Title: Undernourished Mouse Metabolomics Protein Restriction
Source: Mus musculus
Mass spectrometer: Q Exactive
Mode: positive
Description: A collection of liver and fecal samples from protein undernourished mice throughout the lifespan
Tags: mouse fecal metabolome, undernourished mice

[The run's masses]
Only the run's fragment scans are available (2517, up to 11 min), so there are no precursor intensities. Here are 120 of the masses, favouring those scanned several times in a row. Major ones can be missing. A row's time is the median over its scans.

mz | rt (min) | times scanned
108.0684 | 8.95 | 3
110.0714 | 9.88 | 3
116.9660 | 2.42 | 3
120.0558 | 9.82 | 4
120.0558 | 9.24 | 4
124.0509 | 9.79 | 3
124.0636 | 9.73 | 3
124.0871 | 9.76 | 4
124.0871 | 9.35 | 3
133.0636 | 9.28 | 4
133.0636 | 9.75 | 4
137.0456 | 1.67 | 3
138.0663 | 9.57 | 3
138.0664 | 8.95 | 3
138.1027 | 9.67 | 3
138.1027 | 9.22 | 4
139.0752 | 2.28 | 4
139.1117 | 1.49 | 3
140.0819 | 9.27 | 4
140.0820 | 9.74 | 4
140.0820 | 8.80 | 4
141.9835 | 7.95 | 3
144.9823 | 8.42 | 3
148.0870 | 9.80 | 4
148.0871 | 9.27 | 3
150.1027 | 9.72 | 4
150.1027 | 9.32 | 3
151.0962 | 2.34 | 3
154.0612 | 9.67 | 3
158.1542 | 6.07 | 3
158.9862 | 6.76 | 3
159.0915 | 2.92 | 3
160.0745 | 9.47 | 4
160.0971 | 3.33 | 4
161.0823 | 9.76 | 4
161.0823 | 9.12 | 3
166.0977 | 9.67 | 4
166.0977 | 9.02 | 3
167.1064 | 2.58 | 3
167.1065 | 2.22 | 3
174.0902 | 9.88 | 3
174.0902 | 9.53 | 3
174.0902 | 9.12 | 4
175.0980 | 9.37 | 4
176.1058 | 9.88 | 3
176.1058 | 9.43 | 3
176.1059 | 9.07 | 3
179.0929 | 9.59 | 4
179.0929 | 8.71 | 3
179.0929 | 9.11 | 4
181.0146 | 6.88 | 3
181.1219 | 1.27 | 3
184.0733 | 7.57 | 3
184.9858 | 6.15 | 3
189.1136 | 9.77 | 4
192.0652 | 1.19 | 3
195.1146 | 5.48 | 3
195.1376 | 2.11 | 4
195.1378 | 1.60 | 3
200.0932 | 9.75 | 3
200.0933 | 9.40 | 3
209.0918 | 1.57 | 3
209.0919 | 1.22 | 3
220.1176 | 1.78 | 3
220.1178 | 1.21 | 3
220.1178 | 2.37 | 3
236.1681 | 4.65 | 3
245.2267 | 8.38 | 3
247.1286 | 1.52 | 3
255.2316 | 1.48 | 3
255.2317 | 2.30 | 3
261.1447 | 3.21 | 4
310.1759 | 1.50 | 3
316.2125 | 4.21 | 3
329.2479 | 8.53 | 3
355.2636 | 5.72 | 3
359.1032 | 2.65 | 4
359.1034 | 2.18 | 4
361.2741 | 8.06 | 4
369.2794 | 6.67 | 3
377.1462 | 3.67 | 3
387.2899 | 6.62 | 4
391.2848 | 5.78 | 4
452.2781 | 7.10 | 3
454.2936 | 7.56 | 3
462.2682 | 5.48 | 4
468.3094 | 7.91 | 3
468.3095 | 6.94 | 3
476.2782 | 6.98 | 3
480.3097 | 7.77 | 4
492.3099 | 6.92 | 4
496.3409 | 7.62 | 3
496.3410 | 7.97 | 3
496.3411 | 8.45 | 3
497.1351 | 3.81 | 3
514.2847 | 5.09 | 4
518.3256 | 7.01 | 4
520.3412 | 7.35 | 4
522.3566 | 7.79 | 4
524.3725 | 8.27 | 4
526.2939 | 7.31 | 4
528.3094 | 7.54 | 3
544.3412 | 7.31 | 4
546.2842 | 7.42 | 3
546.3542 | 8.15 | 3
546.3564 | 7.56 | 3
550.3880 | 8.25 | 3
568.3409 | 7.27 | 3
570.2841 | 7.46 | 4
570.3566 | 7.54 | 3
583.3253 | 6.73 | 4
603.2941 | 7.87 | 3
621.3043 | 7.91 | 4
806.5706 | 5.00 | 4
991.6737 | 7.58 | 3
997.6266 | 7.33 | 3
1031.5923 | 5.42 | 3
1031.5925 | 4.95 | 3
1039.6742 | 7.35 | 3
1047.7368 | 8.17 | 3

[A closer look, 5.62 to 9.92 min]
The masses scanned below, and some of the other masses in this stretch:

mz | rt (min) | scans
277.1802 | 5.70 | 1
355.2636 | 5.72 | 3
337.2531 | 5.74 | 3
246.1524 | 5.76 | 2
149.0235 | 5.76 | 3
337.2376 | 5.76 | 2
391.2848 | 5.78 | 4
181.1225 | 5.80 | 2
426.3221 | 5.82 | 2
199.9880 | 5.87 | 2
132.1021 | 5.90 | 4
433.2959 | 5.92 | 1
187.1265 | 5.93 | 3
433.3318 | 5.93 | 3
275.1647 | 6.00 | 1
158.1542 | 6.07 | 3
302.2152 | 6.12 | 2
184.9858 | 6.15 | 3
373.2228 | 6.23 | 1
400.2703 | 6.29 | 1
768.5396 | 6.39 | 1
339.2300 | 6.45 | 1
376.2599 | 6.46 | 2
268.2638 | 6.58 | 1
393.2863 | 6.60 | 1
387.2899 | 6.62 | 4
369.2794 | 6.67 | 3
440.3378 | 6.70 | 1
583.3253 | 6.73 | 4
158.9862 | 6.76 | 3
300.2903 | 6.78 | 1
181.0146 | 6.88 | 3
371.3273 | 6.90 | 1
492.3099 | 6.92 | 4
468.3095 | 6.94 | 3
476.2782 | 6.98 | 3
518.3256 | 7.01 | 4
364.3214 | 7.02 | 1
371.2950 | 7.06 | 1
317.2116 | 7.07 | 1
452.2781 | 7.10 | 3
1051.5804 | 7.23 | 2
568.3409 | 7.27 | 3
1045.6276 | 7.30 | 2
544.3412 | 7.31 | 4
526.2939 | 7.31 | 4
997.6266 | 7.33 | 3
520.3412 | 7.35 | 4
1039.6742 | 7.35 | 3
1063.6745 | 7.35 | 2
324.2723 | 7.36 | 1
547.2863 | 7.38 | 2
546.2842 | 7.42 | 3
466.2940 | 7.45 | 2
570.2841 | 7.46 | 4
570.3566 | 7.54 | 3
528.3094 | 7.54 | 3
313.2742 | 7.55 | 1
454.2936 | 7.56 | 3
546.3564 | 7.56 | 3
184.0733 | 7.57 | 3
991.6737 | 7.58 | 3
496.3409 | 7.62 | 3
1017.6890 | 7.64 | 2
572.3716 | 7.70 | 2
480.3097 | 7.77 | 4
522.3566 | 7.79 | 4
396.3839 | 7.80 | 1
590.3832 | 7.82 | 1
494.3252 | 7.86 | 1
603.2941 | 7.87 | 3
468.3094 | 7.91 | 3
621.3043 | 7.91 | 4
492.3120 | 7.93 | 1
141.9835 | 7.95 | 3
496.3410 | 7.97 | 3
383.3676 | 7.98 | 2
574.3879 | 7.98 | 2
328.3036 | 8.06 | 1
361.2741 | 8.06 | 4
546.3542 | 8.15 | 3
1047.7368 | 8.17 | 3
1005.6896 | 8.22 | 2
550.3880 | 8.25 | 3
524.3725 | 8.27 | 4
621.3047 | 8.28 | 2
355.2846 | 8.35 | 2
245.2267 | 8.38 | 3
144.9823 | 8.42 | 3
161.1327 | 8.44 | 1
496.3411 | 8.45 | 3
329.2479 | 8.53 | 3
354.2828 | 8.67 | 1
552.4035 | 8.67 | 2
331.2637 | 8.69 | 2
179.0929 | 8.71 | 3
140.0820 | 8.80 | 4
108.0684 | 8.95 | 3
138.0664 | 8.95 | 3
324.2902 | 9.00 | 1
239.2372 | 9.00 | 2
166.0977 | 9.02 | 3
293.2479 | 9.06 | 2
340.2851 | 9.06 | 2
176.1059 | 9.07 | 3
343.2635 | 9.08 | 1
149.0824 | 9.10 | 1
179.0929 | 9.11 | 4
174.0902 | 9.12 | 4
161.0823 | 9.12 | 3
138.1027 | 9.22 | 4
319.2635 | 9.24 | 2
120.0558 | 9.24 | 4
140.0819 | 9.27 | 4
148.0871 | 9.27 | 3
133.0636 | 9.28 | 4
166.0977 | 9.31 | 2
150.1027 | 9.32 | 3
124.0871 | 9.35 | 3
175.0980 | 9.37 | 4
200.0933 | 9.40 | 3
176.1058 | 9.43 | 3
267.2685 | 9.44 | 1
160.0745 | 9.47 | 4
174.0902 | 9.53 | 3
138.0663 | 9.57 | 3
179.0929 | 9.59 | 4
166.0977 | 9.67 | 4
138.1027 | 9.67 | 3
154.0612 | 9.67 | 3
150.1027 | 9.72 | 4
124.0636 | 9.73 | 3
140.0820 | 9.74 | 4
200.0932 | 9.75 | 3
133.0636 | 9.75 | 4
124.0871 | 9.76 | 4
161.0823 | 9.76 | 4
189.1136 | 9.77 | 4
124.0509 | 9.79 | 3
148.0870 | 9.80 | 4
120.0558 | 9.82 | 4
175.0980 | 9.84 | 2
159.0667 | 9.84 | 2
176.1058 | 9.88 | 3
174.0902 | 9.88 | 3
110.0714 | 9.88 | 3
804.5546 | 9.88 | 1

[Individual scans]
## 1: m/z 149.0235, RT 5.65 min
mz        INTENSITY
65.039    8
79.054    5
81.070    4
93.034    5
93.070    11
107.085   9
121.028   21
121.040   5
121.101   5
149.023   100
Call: Composition C8H5O3+; not identified further.

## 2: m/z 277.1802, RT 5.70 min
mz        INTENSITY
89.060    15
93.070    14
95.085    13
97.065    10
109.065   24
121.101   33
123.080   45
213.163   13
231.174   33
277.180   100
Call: C17H25O3+; most likely C17H24O3 as [M+H]+. No structure assigned.
Peaks: 93.070 C7H9+; 95.085 C7H11+; 97.065 C6H9O+; 109.065 C7H9O+; 121.101 C9H13+; 123.080 C8H11O+; 213.163 C16H21+ (loss of CH2O2 + H2O); 231.174 C16H23O+ (loss of CH2O2); 277.180 C17H25O3+ (precursor)
Structure candidates for C17H24O3 [M+H]+, most likely first: 13-Keto-8(14)-Podocarpen-18-oic acid, CC1(C(=O)O)CCCC2(C)C3CCC(=O)C=C3CCC12 45%; other 55%

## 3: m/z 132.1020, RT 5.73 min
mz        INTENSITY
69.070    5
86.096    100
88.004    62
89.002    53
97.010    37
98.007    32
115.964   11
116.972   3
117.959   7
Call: Tentatively Leucine, CC(C)CC(N)C(=O)O or a related isomer (C6H13NO2, [M+H]+). Much of the strong signal is not assigned to this ion.

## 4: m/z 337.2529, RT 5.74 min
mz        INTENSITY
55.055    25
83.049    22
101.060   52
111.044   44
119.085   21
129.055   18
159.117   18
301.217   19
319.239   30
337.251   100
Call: Composition C24H33O+; not identified further. A better scan would help confirm this.
Peaks: 55.055 C4H7+; 83.049 C5H7O+; 119.085 C9H11+; 159.117 C12H15+; 337.251 C24H33O+ (precursor)
Structure candidates for C24H36O3 [M+H-2H2O]+, most likely first: CC(CCC=O)C1CCC2C3C(=O)CC4CC(=O)CCC4(C)C3CCC12C 7%; CC(CCC=O)C1CCC2C3CCC4CC(O)CCC4(C)C3=CC(=O)C12C 4%; other 89%

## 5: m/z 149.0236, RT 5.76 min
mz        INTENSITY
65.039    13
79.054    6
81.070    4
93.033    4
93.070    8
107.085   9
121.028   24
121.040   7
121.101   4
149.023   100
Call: Composition C8H5O3+; not identified further.

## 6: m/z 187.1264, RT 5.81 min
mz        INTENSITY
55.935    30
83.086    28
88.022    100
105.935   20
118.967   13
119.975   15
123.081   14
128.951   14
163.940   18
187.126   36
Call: Composition C9H19N2S+; not identified further. A better scan would help confirm this.

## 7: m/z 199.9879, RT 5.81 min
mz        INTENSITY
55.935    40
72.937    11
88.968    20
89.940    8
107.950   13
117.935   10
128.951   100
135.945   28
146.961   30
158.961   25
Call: Reads as inorganic or metal-containing ion.

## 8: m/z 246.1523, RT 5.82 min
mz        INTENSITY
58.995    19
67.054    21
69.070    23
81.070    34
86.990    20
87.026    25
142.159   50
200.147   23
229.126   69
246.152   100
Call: Likely 2-octyl-1,3-thiazolidine-4-carboxylic acid, CCCCCCCCC1NC(C(=O)O)CS1 (C12H23NO2S, [M+H]+).
Peaks: 58.995 C2H3S+; 67.054 C5H7+; 69.070 C5H9+; 81.070 C6H9+; 86.990 C3H3OS+; 87.026 C4H7S+; 142.159 C9H20N+; 200.147 C11H22NS+ (loss of CH2O2); 229.126 C12H21O2S+ (loss of NH3); 246.152 C12H24NO2S+ (precursor)
Structure candidates for C12H23NO2S [M+H]+, most likely first: 2-octyl-1,3-thiazolidine-4-carboxylic acid, CCCCCCCCC1NC(C(=O)O)CS1 70%; other 30%

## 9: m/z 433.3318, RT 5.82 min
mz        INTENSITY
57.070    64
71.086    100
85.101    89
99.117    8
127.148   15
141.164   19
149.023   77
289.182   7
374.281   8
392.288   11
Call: C27H45O4+; most likely C27H44O4 as [M+H]+. No structure assigned. Likely class: Benzene and substituted derivatives.
Peaks: 57.070 C4H9+; 71.086 C5H11+; 85.101 C6H13+; 99.117 C7H15+; 127.148 C9H19+; 141.164 C10H21+; 149.023 C8H5O3+
Structure candidates for C27H44O4 [M+H]+, most likely first: CC(C)CCCCCCCOC(=O)c1ccccc1C(=O)OCCCCCCC(C)C 14%; 2-O-decyl 1-O-nonyl benzene-1,2-dicarboxylate, CCCCCCCCCCOC(=O)c1ccccc1C(=O)OCCCCCCCCC 9%; other 77%

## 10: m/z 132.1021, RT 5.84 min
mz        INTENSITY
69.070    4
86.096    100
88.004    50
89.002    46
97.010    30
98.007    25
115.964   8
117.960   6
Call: C6H14NO2+; most likely C6H13NO2 as [M+H]+. No structure assigned. Much of the strong signal is not assigned to this ion.

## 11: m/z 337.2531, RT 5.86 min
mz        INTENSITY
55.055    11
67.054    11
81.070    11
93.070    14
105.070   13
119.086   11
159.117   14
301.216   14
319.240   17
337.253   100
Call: Tentative composition C24H33O+. May be an in-source fragment.
Peaks: 55.055 C4H7+; 67.054 C5H7+; 81.070 C6H9+; 93.070 C7H9+; 105.070 C8H9+; 119.086 C9H11+; 159.117 C12H15+; 337.253 C24H33O+ (precursor)

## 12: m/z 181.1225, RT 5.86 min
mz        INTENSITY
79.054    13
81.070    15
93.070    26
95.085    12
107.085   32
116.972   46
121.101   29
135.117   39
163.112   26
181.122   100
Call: Likely Dihydroactinidiolide, CC1(C)CCCC2(C)OC(=O)C=C12 (C11H16O2, [M+H]+).
Peaks: 79.054 C6H7+; 81.070 C6H9+; 93.070 C7H9+ (loss of C4H8O2); 95.085 C7H11+ (loss of C4H6O2); 107.085 C8H11+ (loss of C3H6O2); 121.101 C9H13+ (loss of C2H4O2); 135.117 C10H15+ (loss of CH2O2); 163.112 C11H15O+ (loss of H2O); 181.122 C11H17O2+ (precursor)
Structure candidates for C11H16O2 [M+H]+, most likely first: Dihydroactinidiolide, CC1(C)CCCC2(C)OC(=O)C=C12 86%; other 14%

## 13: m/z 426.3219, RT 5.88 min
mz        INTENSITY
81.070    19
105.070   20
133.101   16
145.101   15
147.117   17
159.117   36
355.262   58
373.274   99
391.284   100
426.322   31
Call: Tentatively Muricholic acid, CC(CCC(=O)O)C1CCC2C3C(O)C(O)C4CC(O)CCC4(C)C3CCC12C or a related isomer (C24H40O5, [M+NH4]+).
Peaks: 81.070 C6H9+; 105.070 C8H9+; 133.101 C10H13+; 145.101 C11H13+; 147.117 C11H15+; 159.117 C12H15+; 355.262 C24H35O2+; 373.274 C24H37O3+ (loss of 2 H2O + NH3); 391.284 C24H39O4+ (loss of H2O + NH3); 426.322 C24H44NO5+ (precursor)
Structure candidates for C24H40O5 [M+NH4]+, most likely first: Muricholic acid, CC(CCC(=O)O)C1CCC2C3C(O)C(O)C4CC(O)CCC4(C)C3CCC12C 19%; CC(CCC(=O)O)C1CCC2C3CCC4CCC(O)C(O)(O)C4(C)C3CCC12C 7%; 3a,4b,7a-trihydroxy-5b-cholanoic acid, CC(CCC(=O)O)C1CCC2C3C(O)CC4C(O)C(O)CCC4(C)C3CCC12C 5%; 3beta,5alpha,6beta-Trihydroxycholan-24-oic Acid, CC(CCC(=O)O)C1CCC2C3CC(O)C4(O)CC(O)CCC4(C)C3CCC12C 5%; avicholic acid, CC(CCC(=O)O)C1C(O)CC2C3C(O)CC4CC(O)CCC4(C)C3CCC21C 5%; other 59%

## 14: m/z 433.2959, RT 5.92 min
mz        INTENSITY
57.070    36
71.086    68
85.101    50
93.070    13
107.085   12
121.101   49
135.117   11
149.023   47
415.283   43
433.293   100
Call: Composition C26H41O5+; not identified further.
Peaks: 57.070 C4H9+; 71.086 C5H11+; 85.101 C6H13+; 93.070 C7H9+; 107.085 C8H11+; 121.101 C9H13+; 135.117 C10H15+; 149.023 C8H5O3+; 415.283 C26H39O4+ (loss of H2O); 433.293 C26H41O5+ (precursor)

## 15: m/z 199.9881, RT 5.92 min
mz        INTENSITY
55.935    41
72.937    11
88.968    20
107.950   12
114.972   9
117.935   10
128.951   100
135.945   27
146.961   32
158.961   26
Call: Reads as inorganic or metal-containing ion.

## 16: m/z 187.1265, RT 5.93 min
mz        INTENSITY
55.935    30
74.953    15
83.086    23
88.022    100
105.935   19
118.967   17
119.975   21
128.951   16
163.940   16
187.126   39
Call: Composition C9H19N2S+; not identified further. A better scan would help confirm this. Much of the strong signal is not assigned to this ion.

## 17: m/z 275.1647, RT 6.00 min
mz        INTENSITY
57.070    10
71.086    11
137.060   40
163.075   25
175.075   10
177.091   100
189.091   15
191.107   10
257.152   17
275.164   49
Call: Composition C17H23O3+; not identified further.
Peaks: 57.070 C4H9+; 71.086 C5H11+; 137.060 C8H9O2+; 163.075 C10H11O2+; 175.075 C11H11O2+; 177.091 C11H13O2+ (loss of C6H10O); 189.091 C12H13O2+ (loss of C5H10O); 191.107 C12H15O2+ (loss of C5H8O); 275.164 C17H23O3+ (precursor)

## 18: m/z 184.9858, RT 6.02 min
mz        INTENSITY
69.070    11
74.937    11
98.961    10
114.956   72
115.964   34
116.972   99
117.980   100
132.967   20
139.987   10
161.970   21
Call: Reads as inorganic or metal-containing ion.

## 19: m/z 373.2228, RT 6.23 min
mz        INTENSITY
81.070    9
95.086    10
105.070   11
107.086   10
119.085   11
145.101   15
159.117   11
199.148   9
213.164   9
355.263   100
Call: Tentative composition C19H33O7+. This ion alone may not settle the call.

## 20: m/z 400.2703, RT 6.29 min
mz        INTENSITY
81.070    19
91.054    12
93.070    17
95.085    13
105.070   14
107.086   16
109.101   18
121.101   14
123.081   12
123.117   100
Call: C21H38NO6+; most likely C21H34O6 as [M+NH4]+. No structure assigned.
Peaks: 81.070 C6H9+; 91.054 C7H7+; 93.070 C7H9+; 95.085 C7H11+; 105.070 C8H9+; 107.086 C8H11+; 109.101 C8H13+; 121.101 C9H13+; 123.081 C8H11O+; 123.117 C9H15+

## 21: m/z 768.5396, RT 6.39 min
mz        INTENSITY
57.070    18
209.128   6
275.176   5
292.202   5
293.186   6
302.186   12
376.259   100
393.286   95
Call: Tentative composition C42H70N7O6+. This ion alone may not settle the call.
Peaks: 57.070 C4H9+; 209.128 C11H17N2O2+; 275.176 C16H23N2O2+; 292.202 C16H26N3O2+; 293.186 C16H25N2O3+; 302.186 C17H24N3O2+; 376.259 C21H34N3O3+; 393.286 C21H37N4O3+

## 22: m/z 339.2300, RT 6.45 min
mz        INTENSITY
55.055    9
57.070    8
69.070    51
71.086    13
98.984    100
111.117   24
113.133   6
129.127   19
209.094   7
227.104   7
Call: C16H36O5P+; most likely C16H35O5P as [M+H]+. No structure assigned.
Peaks: 55.055 C4H7+; 57.070 C4H9+; 69.070 C5H9+; 71.086 C5H11+; 98.984 H4O4P+; 111.117 C8H15+; 113.133 C8H17+; 129.127 C8H17O+; 209.094 C8H18O4P+; 227.104 C8H20O5P+

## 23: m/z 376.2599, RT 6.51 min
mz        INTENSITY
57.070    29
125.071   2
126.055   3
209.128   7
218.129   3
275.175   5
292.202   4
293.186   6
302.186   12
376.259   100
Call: Composition C21H34N3O3+; not identified further.
Peaks: 57.070 C4H9+; 125.071 C6H9N2O+; 126.055 C6H8NO2+; 209.128 C11H17N2O2+; 218.129 C12H16N3O+; 275.175 C16H23N2O2+; 292.202 C16H26N3O2+ (loss of C5H8O); 293.186 C16H25N2O3+ (loss of C5H9N); 302.186 C17H24N3O2+ (loss of C4H10O); 376.259 C21H34N3O3+ (precursor)

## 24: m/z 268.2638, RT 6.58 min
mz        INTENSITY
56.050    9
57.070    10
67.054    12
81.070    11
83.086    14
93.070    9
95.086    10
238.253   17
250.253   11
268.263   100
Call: Composition C17H34NO+; not identified further.
Peaks: 56.050 C3H6N+; 57.070 C4H9+; 67.054 C5H7+; 81.070 C6H9+; 83.086 C6H11+; 93.070 C7H9+; 95.086 C7H11+; 238.253 C16H32N+ (loss of CH2O); 250.253 C17H32N+ (loss of H2O); 268.263 C17H34NO+ (precursor)

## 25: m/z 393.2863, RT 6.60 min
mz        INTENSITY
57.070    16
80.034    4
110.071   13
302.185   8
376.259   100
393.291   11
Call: Composition C21H37N4O3+; not identified further.
Peaks: 57.070 C4H9+; 110.071 C5H8N3+; 376.259 C21H34N3O3+ (loss of NH3)

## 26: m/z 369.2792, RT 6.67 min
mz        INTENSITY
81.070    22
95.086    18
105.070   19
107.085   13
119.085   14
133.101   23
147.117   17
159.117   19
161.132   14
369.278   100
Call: Composition C25H37O2+; not identified further. Likely class: Steroids and steroid derivatives.
Peaks: 81.070 C6H9+; 95.086 C7H11+; 105.070 C8H9+; 107.085 C8H11+; 119.085 C9H11+; 133.101 C10H13+; 147.117 C11H15+; 159.117 C12H15+; 161.132 C12H17+; 369.278 C25H37O2+ (precursor)

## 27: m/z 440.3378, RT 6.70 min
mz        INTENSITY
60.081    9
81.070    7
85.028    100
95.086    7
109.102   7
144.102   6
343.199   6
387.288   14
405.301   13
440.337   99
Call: Level 3: CAR 18:2;O | C25H45NO5 | [M+H]+. The places of the oxygens and of any double bond are not determined.
Peaks: 60.081 C3H10N+; 81.070 C6H9+; 85.028 C4H5O2+; 95.086 C7H11+; 109.102 C8H13+; 144.102 C7H14NO2+; 405.301 C25H41O4+ (loss of H2O + NH3); 440.337 C25H46NO5+ (precursor)

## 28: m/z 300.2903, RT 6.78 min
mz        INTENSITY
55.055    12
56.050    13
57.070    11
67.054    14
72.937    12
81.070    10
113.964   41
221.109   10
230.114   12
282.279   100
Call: Composition C18H38NO2+; not identified further.
Peaks: 55.055 C4H7+; 56.050 C3H6N+; 57.070 C4H9+; 67.054 C5H7+; 81.070 C6H9+; 282.279 C18H36NO+ (loss of H2O)

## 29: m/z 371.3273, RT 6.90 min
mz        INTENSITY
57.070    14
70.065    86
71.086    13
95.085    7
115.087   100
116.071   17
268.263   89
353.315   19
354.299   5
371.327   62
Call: Composition C21H43N2O3+; not identified further.
Peaks: 57.070 C4H9+; 70.065 C4H8N+; 71.086 C5H11+; 95.085 C7H11+; 115.087 C5H11N2O+; 116.071 C5H10NO2+; 268.263 C17H34NO+; 353.315 C21H41N2O2+ (loss of H2O); 354.299 C21H40NO3+ (loss of NH3); 371.327 C21H43N2O3+ (precursor)

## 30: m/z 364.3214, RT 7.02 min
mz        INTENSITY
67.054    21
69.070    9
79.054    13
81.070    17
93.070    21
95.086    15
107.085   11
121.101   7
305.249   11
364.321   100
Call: C23H42NO2+; most likely C23H42NO2 as [M]+. No structure assigned.
Peaks: 67.054 C5H7+; 69.070 C5H9+; 79.054 C6H7+; 81.070 C6H9+; 93.070 C7H9+; 95.086 C7H11+; 107.085 C8H11+; 121.101 C9H13+; 305.249 C20H33O2+ (loss of C3H9N); 364.321 C23H42NO2+ (precursor)

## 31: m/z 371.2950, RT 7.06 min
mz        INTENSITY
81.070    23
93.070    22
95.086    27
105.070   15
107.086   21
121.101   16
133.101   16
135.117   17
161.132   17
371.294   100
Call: Composition C25H39O2+; not identified further. Likely class: Steroids and steroid derivatives.
Peaks: 81.070 C6H9+; 93.070 C7H9+; 95.086 C7H11+; 105.070 C8H9+; 107.086 C8H11+; 121.101 C9H13+; 133.101 C10H13+; 135.117 C10H15+; 161.132 C12H17+; 371.294 C25H39O2+ (precursor)

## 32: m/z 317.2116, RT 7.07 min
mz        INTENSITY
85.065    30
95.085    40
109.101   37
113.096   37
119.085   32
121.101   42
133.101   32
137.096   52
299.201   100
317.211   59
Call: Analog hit: a known compound | CC1CCC2(CO)C(C(=O)O)=CCCC2C1(C)CCC(CO)CCO | [M+H-2H2O]+ | delta -2.0157 | -H2. Ion formula C20H29O3+. The formula is firmer than the structure.
Peaks: 85.065 C5H9O+; 95.085 C7H11+; 109.101 C8H13+; 119.085 C9H11+; 121.101 C9H13+; 133.101 C10H13+; 299.201 C20H27O2+ (loss of H2O); 317.211 C20H29O3+ (precursor)

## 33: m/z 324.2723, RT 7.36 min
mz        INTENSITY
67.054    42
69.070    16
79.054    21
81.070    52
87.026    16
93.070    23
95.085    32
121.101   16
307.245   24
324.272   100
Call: C20H38NS+ fits the precursor's mass; [M+H]+ of C20H37NS. Structure not assigned.
Peaks: 67.054 C5H7+; 69.070 C5H9+; 79.054 C6H7+; 81.070 C6H9+; 87.026 C4H7S+; 93.070 C7H9+; 95.085 C7H11+; 121.101 C9H13+; 307.245 C20H35S+ (loss of NH3); 324.272 C20H38NS+ (precursor)

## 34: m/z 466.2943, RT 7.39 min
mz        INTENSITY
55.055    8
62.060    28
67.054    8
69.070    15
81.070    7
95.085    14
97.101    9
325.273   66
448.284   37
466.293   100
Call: [M+H]+ of LPE 17:1, C22H44NO7P (rule-based lipid annotation). Double-bond position and branching are not determined.
Peaks: 55.055 C4H7+; 62.060 C2H8NO+; 67.054 C5H7+; 69.070 C5H9+; 81.070 C6H9+; 95.085 C7H11+; 97.101 C7H13+; 325.273 C20H37O3+; 448.284 C22H43NO6P+ (loss of H2O); 466.293 C22H45NO7P+ (precursor)

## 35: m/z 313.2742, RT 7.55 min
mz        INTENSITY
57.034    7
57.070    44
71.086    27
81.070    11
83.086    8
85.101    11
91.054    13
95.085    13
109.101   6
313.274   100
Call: Composition C19H37O3+; not identified further. Likely class: Glycerolipids. May be an in-source fragment.
Peaks: 57.034 C3H5O+; 57.070 C4H9+; 71.086 C5H11+; 81.070 C6H9+; 83.086 C6H11+; 85.101 C6H13+; 91.054 C7H7+; 95.085 C7H11+; 109.101 C8H13+; 313.274 C19H37O3+ (precursor)

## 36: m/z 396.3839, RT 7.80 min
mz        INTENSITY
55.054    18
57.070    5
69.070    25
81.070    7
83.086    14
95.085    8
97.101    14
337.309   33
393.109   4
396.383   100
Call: C25H50NO2+; most likely C25H50NO2 as [M]+. No structure assigned.
Peaks: 55.054 C4H7+; 57.070 C4H9+; 69.070 C5H9+; 81.070 C6H9+; 83.086 C6H11+; 95.085 C7H11+; 97.101 C7H13+; 337.309 C22H41O2+ (loss of C3H9N); 396.383 C25H50NO2+ (precursor)

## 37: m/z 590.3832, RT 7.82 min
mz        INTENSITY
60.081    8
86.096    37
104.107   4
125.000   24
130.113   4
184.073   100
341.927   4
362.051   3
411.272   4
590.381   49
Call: C30H57NO8P+; most likely C30H56NO8P as [M+H]+. No structure assigned. Likely class: Glycerophospholipids.
Peaks: 60.081 C3H10N+; 86.096 C5H12N+; 104.107 C5H14NO+; 125.000 C2H6O4P+; 184.073 C5H15NO4P+; 590.381 C30H57NO8P+ (precursor)
Structure candidates for C30H56NO8P [M+H]+, most likely first: CCCCCc1oc(CCCCCCCCCCC(=O)OCC(O)COP(=O)([O-])OCC[N+](C)(C)C)c(C)c1C (in silico) 14%; CCCCCc1oc(CCCCCCCCCCC(=O)OC(CO)COP(=O)([O-])OCC[N+](C)(C)C)c(C)c1C (in silico) 6%; other 80%

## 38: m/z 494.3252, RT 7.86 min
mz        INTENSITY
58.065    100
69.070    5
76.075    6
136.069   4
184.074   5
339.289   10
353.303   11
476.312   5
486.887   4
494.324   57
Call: C24H49NO7P+; most likely C24H48NO7P as [M+H]+. No structure assigned. Likely class: Glycerophospholipids.
Peaks: 58.065 C3H8N+; 69.070 C5H9+; 76.075 C3H10NO+; 184.074 C5H15NO4P+; 339.289 C21H39O3+; 494.324 C24H49NO7P+ (precursor)
Structure candidates for C24H48NO7P [M+H]+, most likely first: CCCCCCCCC=CCCCCCCCC(=O)OCC(O)COP(=O)(O)OCCNC (in silico) 16%; CCCCCCCCC=CCCCCCCCC(=O)OC(CO)COP(=O)(O)OCCNC (in silico) 7%; other 77%

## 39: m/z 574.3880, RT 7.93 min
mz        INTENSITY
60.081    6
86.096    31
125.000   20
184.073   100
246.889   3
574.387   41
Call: Composition C30H57NO7P+; not identified further. Likely class: Glycerophospholipids.
Peaks: 60.081 C3H10N+; 86.096 C5H12N+; 125.000 C2H6O4P+; 184.073 C5H15NO4P+; 574.387 C30H57NO7P+ (precursor)

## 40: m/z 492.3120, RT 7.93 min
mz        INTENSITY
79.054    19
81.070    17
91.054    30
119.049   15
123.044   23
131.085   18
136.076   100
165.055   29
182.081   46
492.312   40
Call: C31H41NO4, [M+H]+: FA 22:6 amide of tyrosine or an isomer (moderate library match).
Peaks: 79.054 C6H7+; 81.070 C6H9+; 91.054 C7H7+; 119.049 C8H7O+; 123.044 C7H7O2+; 131.085 C10H11+; 136.076 C8H10NO+; 165.055 C9H9O3+; 182.081 C9H12NO3+; 492.312 C31H42NO4+ (precursor)

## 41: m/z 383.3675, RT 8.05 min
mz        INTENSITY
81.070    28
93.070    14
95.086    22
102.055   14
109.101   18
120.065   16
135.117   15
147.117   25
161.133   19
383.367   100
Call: Composition C28H47+; not identified further.
Peaks: 81.070 C6H9+; 93.070 C7H9+; 95.086 C7H11+; 109.101 C8H13+; 135.117 C10H15+; 147.117 C11H15+; 161.133 C12H17+; 383.367 C28H47+ (precursor)
Structure candidates, most likely first: Campesterol, CC(C)C(C)CCC(C)C1CCC2C3CC=C4CC(O)CCC4(C)C3CCC12C as [M+H-H2O]+ 10%; 6alpha-hydroxycampestanol, CC(C)C(C)CCC(C)C1CCC2C3CC(O)C4CC(O)CCC4(C)C3CCC12C as [M+H-2H2O]+ 6%; other 84%

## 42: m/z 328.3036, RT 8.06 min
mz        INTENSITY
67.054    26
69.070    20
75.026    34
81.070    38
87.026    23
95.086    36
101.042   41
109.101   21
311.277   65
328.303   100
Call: C20H42NS+; most likely C20H41NS as [M+H]+. No structure assigned.
Peaks: 67.054 C5H7+; 69.070 C5H9+; 75.026 C3H7S+; 81.070 C6H9+; 87.026 C4H7S+; 95.086 C7H11+; 101.042 C5H9S+; 109.101 C8H13+; 311.277 C20H39S+ (loss of NH3); 328.303 C20H42NS+ (precursor)
Structure candidates for C20H41NS [M+H]+, most likely first: CCCCCCCCCCCCCCCCCC1NCCS1 (in silico) 7%; CCCCCCCCCCCCCCCCC1(C)NCCS1 (in silico) 4%; other 89%

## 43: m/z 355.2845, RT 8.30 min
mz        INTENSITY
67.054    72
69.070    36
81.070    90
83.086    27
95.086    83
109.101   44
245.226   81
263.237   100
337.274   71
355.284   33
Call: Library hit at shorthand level: MG 18:2 | C21H38O4 | [M+H]+.
Peaks: 81.070 C6H9+; 83.086 C6H11+; 95.086 C7H11+; 109.101 C8H13+; 245.226 C18H29+; 263.237 C18H31O+ (loss of C3H8O3); 337.274 C21H37O3+ (loss of H2O); 355.284 C21H39O4+ (precursor)

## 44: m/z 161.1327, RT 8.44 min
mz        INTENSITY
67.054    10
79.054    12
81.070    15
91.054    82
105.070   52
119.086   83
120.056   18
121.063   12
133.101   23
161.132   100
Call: Composition C12H17+; not identified further.
Peaks: 67.054 C5H7+ (loss of C7H10); 79.054 C6H7+ (loss of C6H10); 81.070 C6H9+ (loss of C6H8); 91.054 C7H7+ (loss of C5H10); 105.070 C8H9+ (loss of C4H8); 119.086 C9H11+ (loss of C3H6); 133.101 C10H13+ (loss of C2H4); 161.132 C12H17+ (precursor)

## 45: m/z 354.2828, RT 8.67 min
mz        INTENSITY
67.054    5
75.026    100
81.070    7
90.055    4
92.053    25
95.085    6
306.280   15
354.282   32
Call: Level 4: C21H39NOS | [M+H]+.
Peaks: 67.054 C5H7+; 75.026 C3H7S+; 81.070 C6H9+; 92.053 C3H10NS+; 95.085 C7H11+; 306.280 C20H36NO+ (loss of CH4S); 354.282 C21H40NOS+ (precursor)

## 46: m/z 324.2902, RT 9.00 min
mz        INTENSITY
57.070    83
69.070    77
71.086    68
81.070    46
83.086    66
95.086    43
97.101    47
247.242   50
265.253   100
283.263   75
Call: Composition C20H38NO2+; not identified further.
Peaks: 57.070 C4H9+; 69.070 C5H9+; 71.086 C5H11+; 81.070 C6H9+; 83.086 C6H11+; 95.086 C7H11+; 97.101 C7H13+; 247.242 C18H31+ (loss of C2H7NO2); 265.253 C18H33O+ (loss of C2H5NO); 283.263 C18H35O2+ (loss of C2H3N)

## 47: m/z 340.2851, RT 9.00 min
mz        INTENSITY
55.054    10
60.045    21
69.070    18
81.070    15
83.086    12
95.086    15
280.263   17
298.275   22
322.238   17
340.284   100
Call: Composition C20H38NO3+; not identified further.
Peaks: 55.054 C4H7+; 60.045 C2H6NO+; 69.070 C5H9+; 81.070 C6H9+; 83.086 C6H11+; 95.086 C7H11+; 280.263 C18H34NO+ (loss of C2H4O2); 298.275 C18H36NO2+ (loss of C2H2O); 340.284 C20H38NO3+ (precursor)

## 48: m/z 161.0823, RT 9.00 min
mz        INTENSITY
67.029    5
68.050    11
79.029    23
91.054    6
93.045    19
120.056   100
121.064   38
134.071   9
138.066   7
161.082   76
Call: Composition C8H9N4+; not identified further.
Peaks: 67.029 C3H3N2+ (loss of C5H6N2); 68.050 C4H6N+ (loss of C4H3N3); 79.029 C4H3N2+ (loss of C4H6N2); 93.045 C5H5N2+ (loss of C3H4N2); 120.056 C6H6N3+ (loss of C2H3N); 121.064 C6H7N3+•; 134.071 C7H8N3+ (loss of HCN); 161.082 C8H9N4+ (precursor)

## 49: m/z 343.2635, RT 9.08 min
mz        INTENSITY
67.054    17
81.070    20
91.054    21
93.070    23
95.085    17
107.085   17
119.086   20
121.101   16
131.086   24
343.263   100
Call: Composition C23H35O2+; not identified further.
Peaks: 67.054 C5H7+; 81.070 C6H9+; 91.054 C7H7+; 93.070 C7H9+; 95.085 C7H11+; 107.085 C8H11+; 119.086 C9H11+; 121.101 C9H13+; 131.086 C10H11+; 343.263 C23H35O2+ (precursor)

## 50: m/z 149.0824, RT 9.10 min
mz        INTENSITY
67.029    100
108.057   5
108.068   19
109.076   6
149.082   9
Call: Composition C7H9N4+; not identified further.
Peaks: 67.029 C3H3N2+ (loss of C4H6N2); 108.057 C5H6N3+ (loss of C2H3N); 108.068 C6H8N2+•; 109.076 C6H9N2+ (loss of CN2); 149.082 C7H9N4+ (precursor)

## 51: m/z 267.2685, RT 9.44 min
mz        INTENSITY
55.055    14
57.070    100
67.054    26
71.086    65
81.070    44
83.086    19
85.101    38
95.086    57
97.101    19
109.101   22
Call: Composition C18H35O+; not identified further. Likely class: Fatty Acyls.
Peaks: 55.055 C4H7+; 57.070 C4H9+; 67.054 C5H7+; 71.086 C5H11+; 81.070 C6H9+; 83.086 C6H11+; 85.101 C6H13+; 95.086 C7H11+; 97.101 C7H13+; 109.101 C8H13+

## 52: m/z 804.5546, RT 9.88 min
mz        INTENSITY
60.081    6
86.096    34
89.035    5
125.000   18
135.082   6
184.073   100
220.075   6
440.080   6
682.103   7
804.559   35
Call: Level 3: PC 38:7 | C46H78NO8P | [M+H]+.
Peaks: 60.081 C3H10N+; 86.096 C5H12N+; 125.000 C2H6O4P+; 184.073 C5H15NO4P+; 220.075 C15H10NO+; 804.559 C46H79NO8P+ (precursor)

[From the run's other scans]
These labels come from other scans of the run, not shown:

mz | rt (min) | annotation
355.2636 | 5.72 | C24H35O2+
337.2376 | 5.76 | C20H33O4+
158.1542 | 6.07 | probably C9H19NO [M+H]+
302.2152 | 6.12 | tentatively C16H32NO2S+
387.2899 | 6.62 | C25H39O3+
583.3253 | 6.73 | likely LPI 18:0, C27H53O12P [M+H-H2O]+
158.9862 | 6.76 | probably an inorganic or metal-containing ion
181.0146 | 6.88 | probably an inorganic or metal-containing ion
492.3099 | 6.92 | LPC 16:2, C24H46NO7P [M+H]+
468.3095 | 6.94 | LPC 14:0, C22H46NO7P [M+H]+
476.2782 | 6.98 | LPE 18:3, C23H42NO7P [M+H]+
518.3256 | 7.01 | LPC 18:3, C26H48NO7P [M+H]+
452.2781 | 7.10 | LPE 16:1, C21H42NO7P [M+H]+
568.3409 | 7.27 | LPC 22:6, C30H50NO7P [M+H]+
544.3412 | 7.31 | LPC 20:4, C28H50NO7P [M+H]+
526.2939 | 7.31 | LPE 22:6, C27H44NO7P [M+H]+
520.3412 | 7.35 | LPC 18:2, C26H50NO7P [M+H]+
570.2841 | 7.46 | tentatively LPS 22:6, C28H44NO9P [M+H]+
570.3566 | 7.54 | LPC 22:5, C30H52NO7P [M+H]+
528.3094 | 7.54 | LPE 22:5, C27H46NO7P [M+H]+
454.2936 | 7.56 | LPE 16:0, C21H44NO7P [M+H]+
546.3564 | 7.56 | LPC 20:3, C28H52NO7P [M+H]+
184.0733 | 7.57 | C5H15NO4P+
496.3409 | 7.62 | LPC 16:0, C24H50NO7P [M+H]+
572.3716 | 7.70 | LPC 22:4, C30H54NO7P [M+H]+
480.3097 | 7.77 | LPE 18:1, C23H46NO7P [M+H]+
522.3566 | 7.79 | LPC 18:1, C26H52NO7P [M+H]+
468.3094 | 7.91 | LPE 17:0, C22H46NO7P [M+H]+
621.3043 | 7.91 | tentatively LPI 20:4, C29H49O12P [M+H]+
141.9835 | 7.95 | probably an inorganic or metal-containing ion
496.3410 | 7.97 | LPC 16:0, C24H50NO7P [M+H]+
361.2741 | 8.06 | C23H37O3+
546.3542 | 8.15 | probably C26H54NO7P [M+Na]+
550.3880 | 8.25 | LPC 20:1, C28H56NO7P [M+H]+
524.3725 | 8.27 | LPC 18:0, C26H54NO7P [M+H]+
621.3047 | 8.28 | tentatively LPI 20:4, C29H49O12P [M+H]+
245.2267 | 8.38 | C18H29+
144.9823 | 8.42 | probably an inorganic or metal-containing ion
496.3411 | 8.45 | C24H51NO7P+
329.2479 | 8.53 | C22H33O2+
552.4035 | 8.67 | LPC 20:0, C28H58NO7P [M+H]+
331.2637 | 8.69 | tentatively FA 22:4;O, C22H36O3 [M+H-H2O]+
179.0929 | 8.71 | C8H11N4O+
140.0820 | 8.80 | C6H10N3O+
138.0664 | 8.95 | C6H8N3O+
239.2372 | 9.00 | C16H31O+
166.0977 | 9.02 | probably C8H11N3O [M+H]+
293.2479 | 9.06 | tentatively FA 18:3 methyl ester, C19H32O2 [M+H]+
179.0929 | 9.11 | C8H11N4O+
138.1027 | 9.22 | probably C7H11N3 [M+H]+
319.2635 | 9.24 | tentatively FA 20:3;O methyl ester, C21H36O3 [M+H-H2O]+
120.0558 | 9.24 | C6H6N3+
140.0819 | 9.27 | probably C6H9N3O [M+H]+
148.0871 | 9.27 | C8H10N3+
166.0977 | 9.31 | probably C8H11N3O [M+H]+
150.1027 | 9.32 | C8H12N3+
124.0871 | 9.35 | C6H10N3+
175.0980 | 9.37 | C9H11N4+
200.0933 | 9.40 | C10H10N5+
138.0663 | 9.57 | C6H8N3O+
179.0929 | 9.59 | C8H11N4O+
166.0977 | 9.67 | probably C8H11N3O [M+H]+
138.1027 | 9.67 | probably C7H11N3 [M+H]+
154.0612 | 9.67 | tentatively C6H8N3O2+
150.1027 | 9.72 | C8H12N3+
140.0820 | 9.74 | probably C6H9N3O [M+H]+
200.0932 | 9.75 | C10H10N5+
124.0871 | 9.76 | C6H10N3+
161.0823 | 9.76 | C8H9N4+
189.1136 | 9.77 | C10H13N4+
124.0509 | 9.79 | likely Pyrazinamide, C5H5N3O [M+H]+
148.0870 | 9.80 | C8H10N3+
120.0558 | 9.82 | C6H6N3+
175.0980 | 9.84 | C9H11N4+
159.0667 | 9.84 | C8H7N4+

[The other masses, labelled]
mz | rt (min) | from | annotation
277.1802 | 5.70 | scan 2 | probably C17H24O3 [M+H]+
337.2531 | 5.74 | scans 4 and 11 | probably C24H33O+
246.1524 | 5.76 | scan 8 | likely 2-octyl-1,3-thiazolidine-4-carboxylic acid, C12H23NO2S [M+H]+
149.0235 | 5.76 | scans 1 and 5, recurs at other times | probably C8H5O3+ (perhaps background, or a peak's tail)
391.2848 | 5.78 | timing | probably [M+H-H2O]+ of the molecule that gives 426.3221 (tentatively Muricholic acid or an isomer)
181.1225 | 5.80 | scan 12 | likely Dihydroactinidiolide, C11H16O2 [M+H]+
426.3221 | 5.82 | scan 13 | tentatively Muricholic acid or an isomer, C24H40O5 [M+NH4]+
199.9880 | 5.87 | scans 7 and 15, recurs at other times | probably an inorganic or metal-containing ion (perhaps background, or a peak's tail)
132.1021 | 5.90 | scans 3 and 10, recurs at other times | tentatively Leucine or an isomer, C6H13NO2 [M+H]+ (the spectrum may be mixed) (perhaps background, or a peak's tail)
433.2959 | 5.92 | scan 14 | C26H41O5+
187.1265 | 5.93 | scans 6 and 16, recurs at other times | probably C9H19N2S+ (perhaps background, or a peak's tail)
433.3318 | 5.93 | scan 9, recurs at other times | probably C27H44O4 [M+H]+ (perhaps background, or a peak's tail)
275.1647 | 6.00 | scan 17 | C17H23O3+
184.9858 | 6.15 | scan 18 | probably an inorganic or metal-containing ion
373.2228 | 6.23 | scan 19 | tentatively C19H33O7+
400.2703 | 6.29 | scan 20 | probably C21H34O6 [M+NH4]+
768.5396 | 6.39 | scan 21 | tentatively C42H70N7O6+
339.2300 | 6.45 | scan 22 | probably C16H35O5P [M+H]+
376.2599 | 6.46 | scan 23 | C21H34N3O3+
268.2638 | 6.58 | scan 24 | C17H34NO+
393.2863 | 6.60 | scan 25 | C21H37N4O3+
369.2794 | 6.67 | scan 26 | C25H37O2+
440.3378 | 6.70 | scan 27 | CAR 18:2;O, C25H45NO5 [M+H]+
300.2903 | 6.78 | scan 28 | C18H38NO2+
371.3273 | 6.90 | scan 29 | C21H43N2O3+
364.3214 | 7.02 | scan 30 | probably C23H42NO2 [M]+
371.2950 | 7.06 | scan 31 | C25H39O2+
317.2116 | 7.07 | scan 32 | C20H29O3+
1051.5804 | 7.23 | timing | probably [2M+H]+ of the molecule that gives 526.2939 (LPE 22:6)
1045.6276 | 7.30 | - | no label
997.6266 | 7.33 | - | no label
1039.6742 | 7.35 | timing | probably [2M+H]+ of the molecule that gives 520.3412 (LPC 18:2)
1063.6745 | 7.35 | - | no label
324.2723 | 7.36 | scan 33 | probably C20H37NS [M+H]+
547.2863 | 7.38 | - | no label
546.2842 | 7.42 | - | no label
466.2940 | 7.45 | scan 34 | LPE 17:1, C22H44NO7P [M+H]+
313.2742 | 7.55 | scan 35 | C19H37O3+
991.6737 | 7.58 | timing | probably [2M+H]+ of the molecule that gives 496.3409 (LPC 16:0)
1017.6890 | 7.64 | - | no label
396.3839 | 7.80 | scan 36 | probably C25H50NO2 [M]+
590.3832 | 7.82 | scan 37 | probably C30H56NO8P [M+H]+
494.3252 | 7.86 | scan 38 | probably C24H48NO7P [M+H]+
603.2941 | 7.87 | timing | probably [M+H-H2O]+ of the molecule that gives 621.3043 (tentatively LPI 20:4)
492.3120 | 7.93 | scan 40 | tentatively FA 22:6 amide of tyrosine or an isomer, C31H41NO4 [M+H]+
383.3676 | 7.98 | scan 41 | C28H47+
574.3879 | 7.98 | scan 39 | C30H57NO7P+
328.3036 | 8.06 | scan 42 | probably C20H41NS [M+H]+
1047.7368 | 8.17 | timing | probably [2M+H]+ of the molecule that gives 546.3542 (C26H54NO7P)
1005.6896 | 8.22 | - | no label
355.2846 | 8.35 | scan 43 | putatively MG 18:2, C21H38O4 [M+H]+
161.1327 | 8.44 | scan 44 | C12H17+
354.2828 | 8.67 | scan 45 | probably C21H39NOS [M+H]+
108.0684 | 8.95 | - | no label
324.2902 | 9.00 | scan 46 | C20H38NO2+
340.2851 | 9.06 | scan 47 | C20H38NO3+
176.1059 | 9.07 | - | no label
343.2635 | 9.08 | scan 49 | C23H35O2+
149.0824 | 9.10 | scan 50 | C7H9N4+
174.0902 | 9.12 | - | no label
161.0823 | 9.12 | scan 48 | C8H9N4+
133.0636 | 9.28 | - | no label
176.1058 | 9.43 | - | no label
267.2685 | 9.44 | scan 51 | C18H35O+
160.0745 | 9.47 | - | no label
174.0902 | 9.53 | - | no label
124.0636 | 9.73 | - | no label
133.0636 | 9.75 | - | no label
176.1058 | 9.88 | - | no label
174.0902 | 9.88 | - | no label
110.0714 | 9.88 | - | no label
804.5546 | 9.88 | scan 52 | PC 38:7, C46H78NO8P [M+H]+

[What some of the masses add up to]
- At 5.82 min, 2 masses probably come from one molecule, tentatively Muricholic acid or an isomer (C24H40O5): 426.3221 [M+NH4]+ and 391.2848 [M+H-H2O]+.
- At 7.31 min, 2 masses probably come from one molecule, LPE 22:6 (C27H44NO7P): 526.2939 [M+H]+ and 1051.5804 [2M+H]+.
- At 7.35 min, 2 masses probably come from one molecule, LPC 18:2 (C26H50NO7P): 520.3412 [M+H]+ and 1039.6742 [2M+H]+.
- At 7.62 min, 2 masses probably come from one molecule, LPC 16:0 (C24H50NO7P): 496.3409 [M+H]+ and 991.6737 [2M+H]+.
- At 7.91 min, 2 masses probably come from one molecule, tentatively LPI 20:4 (C29H49O12P): 621.3043 [M+H]+ and 603.2941 [M+H-H2O]+.
- At 8.15 min, 2 masses probably come from one molecule, C26H54NO7P: 546.3542 [M+Na]+ and 1047.7368 [2M+H]+.